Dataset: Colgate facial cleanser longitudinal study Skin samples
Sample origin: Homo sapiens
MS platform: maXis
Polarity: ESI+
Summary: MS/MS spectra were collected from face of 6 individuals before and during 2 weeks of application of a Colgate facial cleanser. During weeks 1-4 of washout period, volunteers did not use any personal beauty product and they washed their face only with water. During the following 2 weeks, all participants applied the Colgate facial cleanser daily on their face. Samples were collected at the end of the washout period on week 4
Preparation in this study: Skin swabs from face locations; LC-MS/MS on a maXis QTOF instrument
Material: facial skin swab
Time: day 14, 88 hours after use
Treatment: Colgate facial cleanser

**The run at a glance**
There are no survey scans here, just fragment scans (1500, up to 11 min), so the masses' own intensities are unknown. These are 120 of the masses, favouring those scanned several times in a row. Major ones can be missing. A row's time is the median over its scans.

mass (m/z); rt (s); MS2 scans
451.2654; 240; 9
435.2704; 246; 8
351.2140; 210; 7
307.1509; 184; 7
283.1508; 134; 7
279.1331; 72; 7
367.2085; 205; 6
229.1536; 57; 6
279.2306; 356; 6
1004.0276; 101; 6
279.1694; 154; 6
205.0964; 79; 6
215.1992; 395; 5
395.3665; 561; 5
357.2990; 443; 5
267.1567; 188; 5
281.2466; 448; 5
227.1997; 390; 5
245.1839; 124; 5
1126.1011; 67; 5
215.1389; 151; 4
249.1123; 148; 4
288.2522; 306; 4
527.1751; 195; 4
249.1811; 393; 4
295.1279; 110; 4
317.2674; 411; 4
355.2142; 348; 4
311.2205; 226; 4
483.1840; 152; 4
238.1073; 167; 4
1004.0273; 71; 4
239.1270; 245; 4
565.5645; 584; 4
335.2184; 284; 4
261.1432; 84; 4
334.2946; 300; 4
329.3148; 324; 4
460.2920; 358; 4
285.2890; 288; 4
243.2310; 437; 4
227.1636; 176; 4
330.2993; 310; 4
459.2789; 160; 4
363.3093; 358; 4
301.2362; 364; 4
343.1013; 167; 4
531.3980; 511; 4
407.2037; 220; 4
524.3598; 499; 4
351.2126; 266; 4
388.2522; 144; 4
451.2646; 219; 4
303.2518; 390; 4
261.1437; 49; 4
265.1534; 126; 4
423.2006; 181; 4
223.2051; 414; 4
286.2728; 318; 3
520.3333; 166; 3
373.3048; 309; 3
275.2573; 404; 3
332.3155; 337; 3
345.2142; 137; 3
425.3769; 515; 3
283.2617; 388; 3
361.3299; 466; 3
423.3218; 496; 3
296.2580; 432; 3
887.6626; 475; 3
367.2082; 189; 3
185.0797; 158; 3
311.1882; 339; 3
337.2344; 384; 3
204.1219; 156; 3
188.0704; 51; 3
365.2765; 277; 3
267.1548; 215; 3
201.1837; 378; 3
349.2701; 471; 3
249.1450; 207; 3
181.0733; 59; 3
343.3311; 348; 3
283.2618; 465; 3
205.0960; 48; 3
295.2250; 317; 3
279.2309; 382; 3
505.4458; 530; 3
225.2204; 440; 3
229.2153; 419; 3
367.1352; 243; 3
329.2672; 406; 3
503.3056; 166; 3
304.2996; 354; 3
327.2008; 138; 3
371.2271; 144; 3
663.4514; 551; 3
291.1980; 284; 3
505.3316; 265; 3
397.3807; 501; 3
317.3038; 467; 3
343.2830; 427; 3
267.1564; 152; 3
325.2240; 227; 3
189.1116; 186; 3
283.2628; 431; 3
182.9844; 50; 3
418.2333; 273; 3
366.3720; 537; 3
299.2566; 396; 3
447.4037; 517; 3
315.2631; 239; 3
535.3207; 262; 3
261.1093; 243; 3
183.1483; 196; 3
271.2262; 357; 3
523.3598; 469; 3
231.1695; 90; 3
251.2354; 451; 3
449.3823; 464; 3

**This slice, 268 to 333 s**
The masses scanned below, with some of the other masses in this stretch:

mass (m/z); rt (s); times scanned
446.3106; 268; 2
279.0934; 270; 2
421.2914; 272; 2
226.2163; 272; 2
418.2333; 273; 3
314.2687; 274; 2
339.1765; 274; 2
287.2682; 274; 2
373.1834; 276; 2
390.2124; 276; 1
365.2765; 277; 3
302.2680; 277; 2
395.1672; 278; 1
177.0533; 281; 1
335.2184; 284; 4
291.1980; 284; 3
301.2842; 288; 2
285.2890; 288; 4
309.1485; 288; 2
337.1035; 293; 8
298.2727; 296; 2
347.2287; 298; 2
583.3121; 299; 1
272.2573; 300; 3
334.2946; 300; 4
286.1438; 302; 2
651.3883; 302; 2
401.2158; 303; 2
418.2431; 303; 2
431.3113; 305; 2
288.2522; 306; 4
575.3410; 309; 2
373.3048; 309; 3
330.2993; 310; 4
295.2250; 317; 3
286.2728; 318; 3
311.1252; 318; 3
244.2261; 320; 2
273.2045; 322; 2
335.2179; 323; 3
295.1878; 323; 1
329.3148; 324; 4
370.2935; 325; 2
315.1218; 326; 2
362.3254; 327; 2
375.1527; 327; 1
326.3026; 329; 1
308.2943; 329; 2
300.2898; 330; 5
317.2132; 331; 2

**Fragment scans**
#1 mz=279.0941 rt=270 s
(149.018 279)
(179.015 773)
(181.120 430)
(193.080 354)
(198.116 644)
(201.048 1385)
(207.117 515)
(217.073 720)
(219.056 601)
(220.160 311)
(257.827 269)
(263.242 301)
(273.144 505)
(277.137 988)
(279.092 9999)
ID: Tentatively Triphenylphosphine oxide, O=P(c1ccccc1)(c1ccccc1)c1ccccc1 or a related isomer (C18H15OP, [M+H]+).

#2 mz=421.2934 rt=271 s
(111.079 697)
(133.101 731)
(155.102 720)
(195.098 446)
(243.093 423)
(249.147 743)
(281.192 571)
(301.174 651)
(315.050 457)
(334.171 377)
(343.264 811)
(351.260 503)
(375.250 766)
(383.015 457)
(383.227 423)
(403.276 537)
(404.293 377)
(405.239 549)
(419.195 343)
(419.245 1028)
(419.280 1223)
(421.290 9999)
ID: Mass differences fit C2H6O to 375.250. By mass alone: 133.101 C10H13+. Formula: undetermined. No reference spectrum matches.

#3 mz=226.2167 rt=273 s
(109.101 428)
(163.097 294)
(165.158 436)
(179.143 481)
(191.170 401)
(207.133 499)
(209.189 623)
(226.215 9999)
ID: Tentative composition C14H28NO+.

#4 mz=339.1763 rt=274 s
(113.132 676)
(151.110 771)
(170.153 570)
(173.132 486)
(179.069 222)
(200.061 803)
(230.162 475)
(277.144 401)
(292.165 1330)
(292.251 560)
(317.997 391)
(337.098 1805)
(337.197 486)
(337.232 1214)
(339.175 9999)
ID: Tentative composition C16H28NaO6+. This ion alone may not settle the call.

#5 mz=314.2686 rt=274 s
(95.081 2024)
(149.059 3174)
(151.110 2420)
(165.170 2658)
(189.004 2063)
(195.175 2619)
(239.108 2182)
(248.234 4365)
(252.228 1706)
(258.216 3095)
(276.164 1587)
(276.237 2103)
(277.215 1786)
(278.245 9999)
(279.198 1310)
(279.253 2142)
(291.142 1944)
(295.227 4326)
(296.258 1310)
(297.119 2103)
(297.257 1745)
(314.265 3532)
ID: The ion is C18H36NO3+. Much of the strong signal is not assigned to this ion.

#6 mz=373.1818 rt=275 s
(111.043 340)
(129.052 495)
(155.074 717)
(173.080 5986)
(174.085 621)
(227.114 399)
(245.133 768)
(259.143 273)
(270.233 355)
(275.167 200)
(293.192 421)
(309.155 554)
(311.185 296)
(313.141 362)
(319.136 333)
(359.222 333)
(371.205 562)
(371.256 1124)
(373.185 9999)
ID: Likely formula C18H28O8 ([M+H]+, ion C18H29O8+). A better scan would help confirm this. Estimated probability 0.81.
Peaks:
  m/z 111.043 C6H7O2+
  m/z 173.080 C8H13O4+
  m/z 309.155 C13H25O8+ (loss of C5H4)
  m/z 311.185 C17H27O5+ (loss of CH2O3)
  m/z 319.136 C14H23O8+ (loss of C4H6)
  m/z 373.185 C18H29O8+ precursor
Candidates for C18H28O8 [M+H]+, with the chance of each:
  O=C1CCCCC(=O)OCCOC(=O)CCCCC(=O)OCCCCO1 (in silico): 10%
  none of these: 90%

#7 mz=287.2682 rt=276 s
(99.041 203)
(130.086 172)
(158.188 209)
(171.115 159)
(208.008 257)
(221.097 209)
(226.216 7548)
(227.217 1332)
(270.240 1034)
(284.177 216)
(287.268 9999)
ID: Tentative composition C16H35N2O2+. A better scan would help confirm this. Estimated probability 0.78.
Peaks:
  m/z 226.216 C14H28NO+ (loss of C2H7NO)
  m/z 287.268 C16H35N2O2+ precursor

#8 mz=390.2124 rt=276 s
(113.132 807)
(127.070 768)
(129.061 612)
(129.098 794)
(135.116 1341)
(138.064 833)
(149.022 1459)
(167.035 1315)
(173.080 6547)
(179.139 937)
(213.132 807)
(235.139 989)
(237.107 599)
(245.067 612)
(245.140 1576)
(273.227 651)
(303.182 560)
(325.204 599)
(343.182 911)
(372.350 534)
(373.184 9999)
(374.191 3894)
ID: Comes out with scan 6, and the two masses fit one molecule, C18H28O8, as [M+H]+ there and [M+NH4]+ here. Going by this scan only: Tentative composition C19H28N5O4+. Estimated probability 0.60.
Peaks:
  m/z 113.132 C8H17+
  m/z 135.116 C10H15+
  m/z 179.139 C7H19N2O3+
  m/z 235.139 C8H19N4O4+
  m/z 245.067 C11H9N4O3+
  m/z 245.140 C13H17N4O+
  m/z 303.182 C16H23N4O2+ (loss of C3H5NO2)
  m/z 373.184 C19H25N4O4+ (loss of NH3)

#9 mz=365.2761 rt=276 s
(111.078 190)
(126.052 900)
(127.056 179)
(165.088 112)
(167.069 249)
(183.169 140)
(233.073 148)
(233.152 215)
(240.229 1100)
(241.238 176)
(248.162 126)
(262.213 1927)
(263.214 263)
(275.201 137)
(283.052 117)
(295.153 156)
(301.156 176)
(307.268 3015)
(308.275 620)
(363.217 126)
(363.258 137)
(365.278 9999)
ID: Tentative composition C19H38N2NaO3+. A better scan would help confirm this.

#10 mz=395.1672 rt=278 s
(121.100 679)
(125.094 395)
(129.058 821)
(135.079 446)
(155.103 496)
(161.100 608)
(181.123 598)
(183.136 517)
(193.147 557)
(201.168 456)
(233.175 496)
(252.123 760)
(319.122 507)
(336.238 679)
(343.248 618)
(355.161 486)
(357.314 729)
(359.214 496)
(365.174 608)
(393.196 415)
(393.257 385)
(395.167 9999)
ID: Elutes with scan 6, and the two masses fit one molecule, C18H28O8, as [M+H]+ there and [M+Na]+ here. So this ion is probably C18H28NaO8+.

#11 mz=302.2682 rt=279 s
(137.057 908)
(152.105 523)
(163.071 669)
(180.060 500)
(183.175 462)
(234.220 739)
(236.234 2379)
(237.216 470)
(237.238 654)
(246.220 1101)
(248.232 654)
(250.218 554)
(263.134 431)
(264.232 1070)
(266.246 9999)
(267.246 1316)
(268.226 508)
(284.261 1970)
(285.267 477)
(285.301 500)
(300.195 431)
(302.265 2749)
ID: Tentative composition C17H36NO3+. A better scan would help confirm this. Estimated probability 0.84.
Peaks:
  m/z 183.175 C12H23O+
  m/z 234.220 C16H28N+
  m/z 266.246 C17H32NO+ (loss of 2 H2O)
  m/z 268.226 C16H30NO2+
  m/z 302.265 C17H36NO3+ precursor

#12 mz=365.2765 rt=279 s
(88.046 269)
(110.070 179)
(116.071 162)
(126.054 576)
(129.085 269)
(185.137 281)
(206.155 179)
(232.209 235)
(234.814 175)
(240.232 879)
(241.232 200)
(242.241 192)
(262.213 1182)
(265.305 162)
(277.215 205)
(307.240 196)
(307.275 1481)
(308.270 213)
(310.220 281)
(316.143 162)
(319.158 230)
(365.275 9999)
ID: [M+Na]+ of C19H38N2O3: Lauramidopropyl betaine, CCCCCCCCCCCC(=O)NCCC[N+](C)(C)CC(=O)[O-], or an isomer much like it. Estimated probability 1.00. Likely class: Carboxylic acids and derivatives.
Peaks:
  m/z 116.071 C5H10NO2+
  m/z 126.054 C6H8NO2+
  m/z 240.232 C15H30NO+
  m/z 262.213 C15H29NNaO+
  m/z 307.275 C19H35N2O+
  m/z 365.275 C19H38N2NaO3+ precursor

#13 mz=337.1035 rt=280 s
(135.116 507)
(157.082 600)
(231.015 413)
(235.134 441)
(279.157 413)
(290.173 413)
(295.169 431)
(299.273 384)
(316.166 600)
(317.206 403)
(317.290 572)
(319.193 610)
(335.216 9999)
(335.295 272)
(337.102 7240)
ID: Tentative composition C18H18NaO5+. This ion alone may not settle the call. Much of the strong signal is not assigned to this ion.

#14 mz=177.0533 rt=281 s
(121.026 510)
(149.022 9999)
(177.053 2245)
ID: The ion is C10H9O3+. Possibly formed in the source. Estimated probability 0.94.
Peaks:
  m/z 149.022 C8H5O3+ (loss of C2H4)
  m/z 177.053 C10H9O3+ precursor

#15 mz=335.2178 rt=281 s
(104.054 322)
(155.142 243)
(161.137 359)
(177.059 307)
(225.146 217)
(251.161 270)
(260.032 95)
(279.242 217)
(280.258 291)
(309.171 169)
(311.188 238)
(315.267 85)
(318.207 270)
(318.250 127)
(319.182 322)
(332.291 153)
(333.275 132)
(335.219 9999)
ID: Tentative composition C18H32NaO4+. A better scan would help confirm this.

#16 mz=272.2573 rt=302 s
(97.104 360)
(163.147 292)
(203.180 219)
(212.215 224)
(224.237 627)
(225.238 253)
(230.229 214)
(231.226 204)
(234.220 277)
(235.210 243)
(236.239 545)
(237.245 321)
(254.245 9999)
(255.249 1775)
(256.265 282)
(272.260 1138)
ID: Likely formula C16H33NO2 ([M+H]+, ion C16H34NO2+). Estimated probability 0.98.
Peaks:
  m/z 224.237 C15H30N+ (loss of CH4O2)
  m/z 236.239 C16H30N+ (loss of 2 H2O)
  m/z 254.245 C16H32NO+ (loss of H2O)
  m/z 272.260 C16H34NO2+ precursor

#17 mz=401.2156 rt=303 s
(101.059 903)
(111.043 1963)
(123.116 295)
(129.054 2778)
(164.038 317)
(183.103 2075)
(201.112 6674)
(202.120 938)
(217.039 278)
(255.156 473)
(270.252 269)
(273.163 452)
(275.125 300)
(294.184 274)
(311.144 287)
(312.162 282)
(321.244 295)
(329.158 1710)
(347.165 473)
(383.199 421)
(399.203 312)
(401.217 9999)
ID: The ion is C20H33O8+. Estimated probability 1.00. Likely class: Carboxylic acids and derivatives.
Peaks:
  m/z 101.059 C5H9O2+
  m/z 111.043 C6H7O2+
  m/z 123.116 C9H15+
  m/z 129.054 C6H9O3+
  m/z 201.112 C10H17O4+
  m/z 329.158 C16H25O7+ (loss of C4H8O)
  m/z 401.217 C20H33O8+ precursor

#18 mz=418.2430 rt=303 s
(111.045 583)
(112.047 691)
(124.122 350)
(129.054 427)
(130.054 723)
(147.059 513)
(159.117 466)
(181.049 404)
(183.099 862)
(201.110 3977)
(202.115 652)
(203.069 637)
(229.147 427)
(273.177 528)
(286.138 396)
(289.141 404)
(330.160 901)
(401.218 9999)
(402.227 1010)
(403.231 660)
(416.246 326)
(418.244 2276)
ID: The ion is C20H36NO8+. This ion alone may not settle the call. Estimated probability 0.96.
Peaks:
  m/z 111.045 C6H7O2+
  m/z 129.054 C6H9O3+
  m/z 159.117 C12H15+
  m/z 181.049 C9H9O4+
  m/z 203.069 C12H11O3+
  m/z 289.141 C17H21O4+
  m/z 401.218 C20H33O8+ (loss of NH3)
  m/z 418.244 C20H36NO8+ precursor

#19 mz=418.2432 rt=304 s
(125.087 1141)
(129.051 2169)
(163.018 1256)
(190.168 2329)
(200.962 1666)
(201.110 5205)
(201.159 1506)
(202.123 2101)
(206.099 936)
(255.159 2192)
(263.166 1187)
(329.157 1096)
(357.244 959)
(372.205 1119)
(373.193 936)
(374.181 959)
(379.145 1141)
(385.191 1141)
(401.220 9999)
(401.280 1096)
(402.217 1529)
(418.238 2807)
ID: The ion is C20H36NO8+. This ion alone may not settle the call.

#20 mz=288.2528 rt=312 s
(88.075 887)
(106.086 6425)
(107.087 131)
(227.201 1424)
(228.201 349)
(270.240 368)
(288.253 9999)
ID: The ion is C16H34NO3+. Estimated probability 1.00. Likely class: Fatty Acyls.
Peaks:
  m/z 88.075 C4H10NO+
  m/z 106.086 C4H12NO2+
  m/z 227.201 C14H27O2+ (loss of C2H7NO)
  m/z 270.240 C16H32NO2+ (loss of H2O)
  m/z 288.253 C16H34NO3+ precursor

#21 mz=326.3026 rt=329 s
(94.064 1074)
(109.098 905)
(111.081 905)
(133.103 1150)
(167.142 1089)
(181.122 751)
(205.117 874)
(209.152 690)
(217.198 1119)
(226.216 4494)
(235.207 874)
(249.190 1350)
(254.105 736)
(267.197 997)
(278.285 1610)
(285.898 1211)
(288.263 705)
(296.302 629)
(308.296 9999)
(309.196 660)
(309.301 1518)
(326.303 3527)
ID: Tentative composition C20H40NO2+. Estimated probability 0.87.
Peaks:
  m/z 94.064 C6H8N+
  m/z 111.081 C7H11O+
  m/z 167.142 C11H19O+
  m/z 226.216 C14H28NO+
  m/z 278.285 C19H36N+ (loss of CH4O2)
  m/z 308.296 C20H38NO+ (loss of H2O)
  m/z 326.303 C20H40NO2+ precursor

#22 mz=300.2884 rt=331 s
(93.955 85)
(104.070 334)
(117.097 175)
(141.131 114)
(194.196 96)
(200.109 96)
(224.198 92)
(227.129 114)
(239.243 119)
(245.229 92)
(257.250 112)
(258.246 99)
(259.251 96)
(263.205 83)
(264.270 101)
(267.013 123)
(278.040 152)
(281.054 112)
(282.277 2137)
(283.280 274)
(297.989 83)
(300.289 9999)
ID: Likely formula C18H37NO2 ([M+H]+, ion C18H38NO2+). Estimated probability 0.92.
Peaks:
  m/z 104.070 C4H10NO2+
  m/z 264.270 C18H34N+ (loss of 2 H2O)
  m/z 282.277 C18H36NO+ (loss of H2O)
  m/z 300.289 C18H38NO2+ precursor

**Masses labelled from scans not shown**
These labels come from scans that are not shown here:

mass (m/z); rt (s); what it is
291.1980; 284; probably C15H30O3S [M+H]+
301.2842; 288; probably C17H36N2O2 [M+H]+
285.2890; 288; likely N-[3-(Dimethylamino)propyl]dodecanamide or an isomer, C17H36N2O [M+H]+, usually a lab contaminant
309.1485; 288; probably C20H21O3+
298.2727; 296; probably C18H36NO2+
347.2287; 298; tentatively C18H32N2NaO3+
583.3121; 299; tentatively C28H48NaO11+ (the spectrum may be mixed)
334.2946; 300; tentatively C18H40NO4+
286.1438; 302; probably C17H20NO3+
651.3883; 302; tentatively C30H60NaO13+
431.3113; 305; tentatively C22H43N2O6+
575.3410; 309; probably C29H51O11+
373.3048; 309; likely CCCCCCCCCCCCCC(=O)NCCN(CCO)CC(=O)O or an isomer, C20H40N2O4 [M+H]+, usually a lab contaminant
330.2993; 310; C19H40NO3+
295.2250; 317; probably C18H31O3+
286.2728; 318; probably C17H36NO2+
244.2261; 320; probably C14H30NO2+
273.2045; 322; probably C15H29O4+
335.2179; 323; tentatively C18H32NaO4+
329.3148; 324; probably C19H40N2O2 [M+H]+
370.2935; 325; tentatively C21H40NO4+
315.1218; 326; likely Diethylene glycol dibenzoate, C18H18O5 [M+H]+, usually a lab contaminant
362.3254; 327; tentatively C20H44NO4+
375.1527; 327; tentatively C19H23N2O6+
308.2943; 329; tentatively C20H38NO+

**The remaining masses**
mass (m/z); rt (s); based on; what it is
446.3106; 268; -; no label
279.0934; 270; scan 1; tentatively Triphenylphosphine oxide or an isomer, C18H15OP [M+H]+, usually a lab contaminant
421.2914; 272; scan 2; no label
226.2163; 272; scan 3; tentatively C14H28NO+
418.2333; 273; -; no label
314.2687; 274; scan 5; probably C18H36NO3+ (the spectrum may be mixed)
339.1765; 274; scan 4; tentatively C16H28NaO6+
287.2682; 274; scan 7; tentatively C16H35N2O2+
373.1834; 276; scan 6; probably C18H28O8 [M+H]+
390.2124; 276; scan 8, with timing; tentatively C19H28N5O4+, though it may just be [M+NH4]+ of the molecule that gives 373.1834 (C18H28O8)
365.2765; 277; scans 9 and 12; Lauramidopropyl betaine or an isomer, C19H38N2O3 [M+Na]+, usually a lab contaminant
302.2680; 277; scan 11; tentatively C17H36NO3+
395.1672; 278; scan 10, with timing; probably [M+Na]+ of the molecule that gives 373.1834 (C18H28O8)
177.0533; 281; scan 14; probably C10H9O3+
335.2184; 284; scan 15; tentatively C18H32NaO4+
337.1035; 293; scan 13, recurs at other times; tentatively C18H18NaO5+ (the spectrum may be mixed) (perhaps background, or a peak's tail)
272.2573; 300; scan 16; probably C16H33NO2 [M+H]+
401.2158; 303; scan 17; C20H33O8+
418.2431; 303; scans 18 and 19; probably C20H36NO8+
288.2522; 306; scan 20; C16H34NO3+
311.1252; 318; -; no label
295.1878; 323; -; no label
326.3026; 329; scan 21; tentatively C20H40NO2+
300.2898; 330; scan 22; probably C18H37NO2 [M+H]+
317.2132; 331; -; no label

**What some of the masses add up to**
- At 276 s, 2 masses probably come from one molecule, C18H28O8: 373.1834 [M+H]+ and 395.1672 [M+Na]+.